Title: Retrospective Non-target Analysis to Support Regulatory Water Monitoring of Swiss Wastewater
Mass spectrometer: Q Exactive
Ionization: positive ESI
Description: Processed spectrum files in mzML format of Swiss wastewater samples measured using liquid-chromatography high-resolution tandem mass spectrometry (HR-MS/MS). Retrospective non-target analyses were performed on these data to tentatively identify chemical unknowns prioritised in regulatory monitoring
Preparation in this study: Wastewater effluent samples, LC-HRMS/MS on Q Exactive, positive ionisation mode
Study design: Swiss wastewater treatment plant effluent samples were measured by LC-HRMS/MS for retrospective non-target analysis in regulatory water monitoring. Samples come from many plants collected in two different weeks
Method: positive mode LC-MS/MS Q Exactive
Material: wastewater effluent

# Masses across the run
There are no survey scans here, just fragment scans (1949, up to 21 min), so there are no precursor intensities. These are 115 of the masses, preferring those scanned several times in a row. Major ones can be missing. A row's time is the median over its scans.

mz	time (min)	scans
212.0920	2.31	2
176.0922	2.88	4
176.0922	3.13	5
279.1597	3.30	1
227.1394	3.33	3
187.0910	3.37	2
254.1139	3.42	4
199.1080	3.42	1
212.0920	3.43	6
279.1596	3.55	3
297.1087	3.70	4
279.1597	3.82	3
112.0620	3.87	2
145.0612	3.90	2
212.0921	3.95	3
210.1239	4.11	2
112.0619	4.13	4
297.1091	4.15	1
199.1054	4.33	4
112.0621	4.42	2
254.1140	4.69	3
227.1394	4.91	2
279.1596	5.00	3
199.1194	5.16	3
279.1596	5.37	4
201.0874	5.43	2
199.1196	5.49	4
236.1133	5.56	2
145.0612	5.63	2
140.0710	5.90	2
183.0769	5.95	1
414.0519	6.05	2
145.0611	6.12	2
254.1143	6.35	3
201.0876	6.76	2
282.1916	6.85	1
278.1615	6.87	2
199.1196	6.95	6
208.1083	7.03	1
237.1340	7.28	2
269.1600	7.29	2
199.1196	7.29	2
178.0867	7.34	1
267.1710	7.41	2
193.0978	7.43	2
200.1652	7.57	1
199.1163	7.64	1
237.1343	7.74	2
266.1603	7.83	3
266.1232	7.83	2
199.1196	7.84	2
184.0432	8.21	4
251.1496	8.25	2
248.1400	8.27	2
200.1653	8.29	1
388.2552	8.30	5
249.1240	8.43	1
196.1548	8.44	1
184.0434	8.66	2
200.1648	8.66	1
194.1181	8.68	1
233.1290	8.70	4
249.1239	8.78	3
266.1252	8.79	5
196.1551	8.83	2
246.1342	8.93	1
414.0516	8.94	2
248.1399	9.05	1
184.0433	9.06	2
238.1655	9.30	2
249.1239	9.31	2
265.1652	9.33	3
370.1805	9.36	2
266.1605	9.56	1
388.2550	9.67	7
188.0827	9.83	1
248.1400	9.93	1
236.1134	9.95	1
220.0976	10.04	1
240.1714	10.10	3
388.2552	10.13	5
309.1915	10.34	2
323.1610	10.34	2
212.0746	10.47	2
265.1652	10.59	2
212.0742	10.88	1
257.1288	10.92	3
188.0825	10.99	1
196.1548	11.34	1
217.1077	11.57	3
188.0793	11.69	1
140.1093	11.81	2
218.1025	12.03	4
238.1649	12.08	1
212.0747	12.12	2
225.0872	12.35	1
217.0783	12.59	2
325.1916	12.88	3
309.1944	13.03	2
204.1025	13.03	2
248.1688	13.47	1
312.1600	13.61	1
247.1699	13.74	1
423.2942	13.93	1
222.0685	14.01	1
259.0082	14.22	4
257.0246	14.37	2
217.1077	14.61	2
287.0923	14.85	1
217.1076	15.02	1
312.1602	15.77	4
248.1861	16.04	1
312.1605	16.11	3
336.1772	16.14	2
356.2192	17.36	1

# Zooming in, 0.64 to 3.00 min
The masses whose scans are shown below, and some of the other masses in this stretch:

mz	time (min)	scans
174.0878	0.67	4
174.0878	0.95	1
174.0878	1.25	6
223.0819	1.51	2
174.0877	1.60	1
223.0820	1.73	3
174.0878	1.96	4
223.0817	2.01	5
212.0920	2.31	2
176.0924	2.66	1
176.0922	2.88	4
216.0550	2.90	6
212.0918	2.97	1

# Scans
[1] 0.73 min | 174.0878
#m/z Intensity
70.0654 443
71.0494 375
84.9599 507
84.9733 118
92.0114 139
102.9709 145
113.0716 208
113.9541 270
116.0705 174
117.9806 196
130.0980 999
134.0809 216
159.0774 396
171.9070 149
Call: Ion formula probably C6H12N3O3+. (p = 0.71).
Candidates for C6H11N3O3 [M+H]+, with the chance of each:
  2-oxoarginine, N=C(N)NCCCC(=O)C(=O)O, p=0.33
  none of these, p=0.67
Peak assignments:
  134.0809 C5H12NO3+ loss of CN2
  130.0980 C5H12N3O+ loss of CO2
  116.0705 C5H10NO2+ loss of CH2N2O
  113.0716 C5H9N2O+ loss of CH3NO2
  71.0494 C4H7O+
  70.0654 C4H8N+

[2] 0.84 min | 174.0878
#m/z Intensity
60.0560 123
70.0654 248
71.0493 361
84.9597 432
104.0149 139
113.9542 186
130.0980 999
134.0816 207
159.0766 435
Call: Ion formula probably C6H12N3O3+. (p = 0.71).
Candidates for C6H11N3O3 [M+H]+, with the chance of each:
  2-oxoarginine, N=C(N)NCCCC(=O)C(=O)O, p=0.33
  none of these, p=0.67
Peak assignments:
  134.0816 C5H12NO3+ loss of CN2
  130.0980 C5H12N3O+ loss of CO2
  71.0493 C4H7O+
  70.0654 C4H8N+

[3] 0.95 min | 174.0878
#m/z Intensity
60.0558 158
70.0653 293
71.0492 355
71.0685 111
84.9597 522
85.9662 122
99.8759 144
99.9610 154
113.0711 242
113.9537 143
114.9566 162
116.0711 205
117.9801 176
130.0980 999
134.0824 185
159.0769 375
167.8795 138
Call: Ion formula probably C6H12N3O3+. (p = 0.71).
Candidates for C6H11N3O3 [M+H]+, with the chance of each:
  2-oxoarginine, N=C(N)NCCCC(=O)C(=O)O, p=0.33
  none of these, p=0.67
Peak assignments:
  134.0824 C5H12NO3+ loss of CN2
  130.0980 C5H12N3O+ loss of CO2
  116.0711 C5H10NO2+ loss of CH2N2O
  113.0711 C5H9N2O+ loss of CH3NO2
  71.0492 C4H7O+
  70.0653 C4H8N+

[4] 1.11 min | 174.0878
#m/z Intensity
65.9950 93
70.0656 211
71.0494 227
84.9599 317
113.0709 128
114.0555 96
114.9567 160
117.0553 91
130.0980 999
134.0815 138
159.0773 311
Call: Ion formula probably C6H12N3O3+. (p = 0.71).
Candidates for C6H11N3O3 [M+H]+, with the chance of each:
  2-oxoarginine, N=C(N)NCCCC(=O)C(=O)O, p=0.33
  none of these, p=0.67
Peak assignments:
  134.0815 C5H12NO3+ loss of CN2
  130.0980 C5H12N3O+ loss of CO2
  117.0553 C5H9O3+ loss of CH3N3
  114.0555 C5H8NO2+ loss of CH4N2O
  113.0709 C5H9N2O+ loss of CH3NO2
  71.0494 C4H7O+
  70.0656 C4H8N+

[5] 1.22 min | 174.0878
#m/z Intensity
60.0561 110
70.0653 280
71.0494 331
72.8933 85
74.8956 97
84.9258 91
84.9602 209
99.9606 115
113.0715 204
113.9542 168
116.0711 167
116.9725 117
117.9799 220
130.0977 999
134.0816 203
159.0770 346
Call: Ion formula probably C6H12N3O3+. (p = 0.71).
Candidates for C6H11N3O3 [M+H]+, with the chance of each:
  2-oxoarginine, N=C(N)NCCCC(=O)C(=O)O, p=0.33
  none of these, p=0.67
Peak assignments:
  134.0816 C5H12NO3+ loss of CN2
  130.0977 C5H12N3O+ loss of CO2
  116.0711 C5H10NO2+ loss of CH2N2O
  113.0715 C5H9N2O+ loss of CH3NO2
  71.0494 C4H7O+
  70.0653 C4H8N+

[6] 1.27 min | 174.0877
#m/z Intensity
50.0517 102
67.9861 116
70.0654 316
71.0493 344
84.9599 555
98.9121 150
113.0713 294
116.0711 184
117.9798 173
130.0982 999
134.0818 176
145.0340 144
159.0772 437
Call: Ion formula probably C6H12N3O3+. (p = 0.71).
Candidates for C6H11N3O3 [M+H]+, with the chance of each:
  2-oxoarginine, N=C(N)NCCCC(=O)C(=O)O, p=0.33
  none of these, p=0.67
Peak assignments:
  134.0818 C5H12NO3+ loss of CN2
  130.0982 C5H12N3O+ loss of CO2
  116.0711 C5H10NO2+ loss of CH2N2O
  113.0713 C5H9N2O+ loss of CH3NO2
  71.0493 C4H7O+
  70.0654 C4H8N+

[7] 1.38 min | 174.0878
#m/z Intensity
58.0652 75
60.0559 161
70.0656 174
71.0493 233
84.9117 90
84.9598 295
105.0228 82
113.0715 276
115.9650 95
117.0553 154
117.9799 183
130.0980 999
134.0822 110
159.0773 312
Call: Ion formula probably C6H12N3O3+. (p = 0.71).
Candidates for C6H11N3O3 [M+H]+, with the chance of each:
  2-oxoarginine, N=C(N)NCCCC(=O)C(=O)O, p=0.33
  none of these, p=0.67
Peak assignments:
  134.0822 C5H12NO3+ loss of CN2
  130.0980 C5H12N3O+ loss of CO2
  117.0553 C5H9O3+ loss of CH3N3
  113.0715 C5H9N2O+ loss of CH3NO2
  71.0493 C4H7O+
  70.0656 C4H8N+
  58.0652 C3H8N+

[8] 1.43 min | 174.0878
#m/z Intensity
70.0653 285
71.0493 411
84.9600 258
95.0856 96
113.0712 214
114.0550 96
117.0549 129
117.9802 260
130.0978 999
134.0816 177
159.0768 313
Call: Ion formula probably C6H12N3O3+. (p = 0.71).
Candidates for C6H11N3O3 [M+H]+, with the chance of each:
  2-oxoarginine, N=C(N)NCCCC(=O)C(=O)O, p=0.33
  none of these, p=0.67
Peak assignments:
  134.0816 C5H12NO3+ loss of CN2
  130.0978 C5H12N3O+ loss of CO2
  117.0549 C5H9O3+ loss of CH3N3
  114.0550 C5H8NO2+ loss of CH4N2O
  113.0712 C5H9N2O+ loss of CH3NO2
  71.0493 C4H7O+
  70.0653 C4H8N+

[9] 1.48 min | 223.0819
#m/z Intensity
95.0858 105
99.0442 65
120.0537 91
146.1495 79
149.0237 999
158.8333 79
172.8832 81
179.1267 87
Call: Low-mass fragments fit 99.0442 C5H7O2+.

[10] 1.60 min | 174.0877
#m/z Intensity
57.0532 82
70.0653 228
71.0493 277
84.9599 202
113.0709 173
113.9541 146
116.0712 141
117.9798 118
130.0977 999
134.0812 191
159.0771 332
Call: Ion formula probably C6H12N3O3+. (p = 0.71).
Candidates for C6H11N3O3 [M+H]+, with the chance of each:
  2-oxoarginine, N=C(N)NCCCC(=O)C(=O)O, p=0.33
  none of these, p=0.67
Peak assignments:
  134.0812 C5H12NO3+ loss of CN2
  130.0977 C5H12N3O+ loss of CO2
  116.0712 C5H10NO2+ loss of CH2N2O
  113.0709 C5H9N2O+ loss of CH3NO2
  71.0493 C4H7O+
  70.0653 C4H8N+

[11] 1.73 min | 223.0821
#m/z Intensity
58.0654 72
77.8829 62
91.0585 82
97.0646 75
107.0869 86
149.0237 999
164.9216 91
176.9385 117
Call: Low-mass fragments fit 97.0646 C6H9O+, 58.0654 C3H8N+.

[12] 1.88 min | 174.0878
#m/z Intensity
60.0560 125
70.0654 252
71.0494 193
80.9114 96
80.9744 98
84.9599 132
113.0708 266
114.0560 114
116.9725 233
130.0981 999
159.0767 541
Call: Ion formula probably C6H12N3O3+. (p = 0.71).
Candidates for C6H11N3O3 [M+H]+, with the chance of each:
  2-oxoarginine, N=C(N)NCCCC(=O)C(=O)O, p=0.33
  none of these, p=0.67
Peak assignments:
  130.0981 C5H12N3O+ loss of CO2
  114.0560 C5H8NO2+ loss of CH4N2O
  113.0708 C5H9N2O+ loss of CH3NO2
  71.0494 C4H7O+
  70.0654 C4H8N+

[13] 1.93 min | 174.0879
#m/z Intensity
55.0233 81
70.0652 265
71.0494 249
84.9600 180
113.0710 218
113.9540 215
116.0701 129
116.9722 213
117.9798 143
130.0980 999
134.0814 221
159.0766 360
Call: Ion formula probably C6H12N3O3+. (p = 0.71).
Candidates for C6H11N3O3 [M+H]+, with the chance of each:
  2-oxoarginine, N=C(N)NCCCC(=O)C(=O)O, p=0.33
  none of these, p=0.67
Peak assignments:
  134.0814 C5H12NO3+ loss of CN2
  130.0980 C5H12N3O+ loss of CO2
  116.0701 C5H10NO2+ loss of CH2N2O
  113.0710 C5H9N2O+ loss of CH3NO2
  71.0494 C4H7O+
  70.0652 C4H8N+

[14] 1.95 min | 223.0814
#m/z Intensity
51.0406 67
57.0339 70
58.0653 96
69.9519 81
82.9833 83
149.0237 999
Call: Low-mass fragments fit 58.0653 C3H8N+, 57.0339 C3H5O+.

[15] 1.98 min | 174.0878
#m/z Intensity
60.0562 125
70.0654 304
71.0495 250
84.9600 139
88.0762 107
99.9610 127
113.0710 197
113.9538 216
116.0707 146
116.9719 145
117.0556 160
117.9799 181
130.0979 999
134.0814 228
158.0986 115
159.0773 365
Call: Ion formula probably C6H12N3O3+. (p = 0.71).
Candidates for C6H11N3O3 [M+H]+, with the chance of each:
  2-oxoarginine, N=C(N)NCCCC(=O)C(=O)O, p=0.33
  none of these, p=0.67
Peak assignments:
  134.0814 C5H12NO3+ loss of CN2
  130.0979 C5H12N3O+ loss of CO2
  117.0556 C5H9O3+ loss of CH3N3
  116.0707 C5H10NO2+ loss of CH2N2O
  113.0710 C5H9N2O+ loss of CH3NO2
  88.0762 C4H10NO+ loss of C2H2N2O2
  71.0495 C4H7O+
  70.0654 C4H8N+

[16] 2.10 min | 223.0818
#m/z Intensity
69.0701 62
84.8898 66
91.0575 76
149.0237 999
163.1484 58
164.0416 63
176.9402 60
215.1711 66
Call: Unassigned.

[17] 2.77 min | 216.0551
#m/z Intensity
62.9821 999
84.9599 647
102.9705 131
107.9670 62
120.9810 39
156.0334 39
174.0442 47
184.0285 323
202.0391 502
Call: Probably not a sample metabolite as such: calcium adduct ion, CaC7H14NO4+. (p = 0.68)

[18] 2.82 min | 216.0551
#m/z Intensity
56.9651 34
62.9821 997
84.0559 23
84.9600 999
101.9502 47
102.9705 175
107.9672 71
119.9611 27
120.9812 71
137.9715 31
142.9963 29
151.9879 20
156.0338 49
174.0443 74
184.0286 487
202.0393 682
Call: Probably not a sample metabolite as such: calcium adduct ion, CaC7H14NO4+. (p = 0.68)

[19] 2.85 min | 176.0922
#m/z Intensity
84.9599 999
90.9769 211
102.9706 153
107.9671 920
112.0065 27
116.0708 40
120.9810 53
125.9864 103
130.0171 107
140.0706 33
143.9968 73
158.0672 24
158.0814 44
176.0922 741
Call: Ion formula probably C7H14NO4+. The call may need more than this one scan. Much of the strong signal is not assigned to this ion.

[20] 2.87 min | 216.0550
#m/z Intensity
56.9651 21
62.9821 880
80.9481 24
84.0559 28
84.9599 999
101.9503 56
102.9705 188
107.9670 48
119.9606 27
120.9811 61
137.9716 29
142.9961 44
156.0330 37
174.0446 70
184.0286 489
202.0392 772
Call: Probably not a sample metabolite as such: calcium adduct ion, CaC7H14NO4+. (p = 0.68)

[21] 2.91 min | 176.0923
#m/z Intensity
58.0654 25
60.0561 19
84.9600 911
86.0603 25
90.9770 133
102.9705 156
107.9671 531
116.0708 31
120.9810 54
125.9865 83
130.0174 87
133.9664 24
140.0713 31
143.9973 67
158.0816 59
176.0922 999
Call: Ion formula probably C7H14NO4+. The call may need more than this one scan. Much of the strong signal is not assigned to this ion.

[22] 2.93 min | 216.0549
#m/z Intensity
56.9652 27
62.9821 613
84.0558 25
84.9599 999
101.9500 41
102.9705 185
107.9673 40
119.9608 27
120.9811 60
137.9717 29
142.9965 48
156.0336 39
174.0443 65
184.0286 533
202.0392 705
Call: Probably not a sample metabolite as such: calcium adduct ion, CaC7H14NO4+. (p = 0.68)

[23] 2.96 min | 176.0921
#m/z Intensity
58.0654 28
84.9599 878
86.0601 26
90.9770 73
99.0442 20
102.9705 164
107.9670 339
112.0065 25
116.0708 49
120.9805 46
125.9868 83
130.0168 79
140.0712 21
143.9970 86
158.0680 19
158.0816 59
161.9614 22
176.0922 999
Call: Ion formula probably C7H14NO4+. The call may need more than this one scan. Much of the strong signal is not assigned to this ion.

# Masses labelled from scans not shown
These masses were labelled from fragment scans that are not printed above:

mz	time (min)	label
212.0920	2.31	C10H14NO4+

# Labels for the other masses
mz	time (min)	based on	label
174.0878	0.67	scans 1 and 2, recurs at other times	tentatively C6H12N3O3+ (perhaps background, or a peak's tail)
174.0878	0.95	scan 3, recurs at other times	tentatively C6H12N3O3+ (perhaps background, or a peak's tail)
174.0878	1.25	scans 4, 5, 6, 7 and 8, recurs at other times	tentatively C6H12N3O3+ (perhaps background, or a peak's tail)
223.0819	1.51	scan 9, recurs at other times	not assigned (perhaps background, or a peak's tail)
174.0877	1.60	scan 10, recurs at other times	tentatively C6H12N3O3+ (perhaps background, or a peak's tail)
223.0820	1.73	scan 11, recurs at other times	not assigned (perhaps background, or a peak's tail)
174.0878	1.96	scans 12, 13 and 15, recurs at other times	tentatively C6H12N3O3+ (perhaps background, or a peak's tail)
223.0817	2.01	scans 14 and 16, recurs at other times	not assigned (perhaps background, or a peak's tail)
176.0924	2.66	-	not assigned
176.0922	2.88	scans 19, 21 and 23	tentatively C7H14NO4+ (the spectrum may be mixed)
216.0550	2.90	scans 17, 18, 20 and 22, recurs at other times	probably a calcium adduct ion (perhaps background, or a peak's tail)
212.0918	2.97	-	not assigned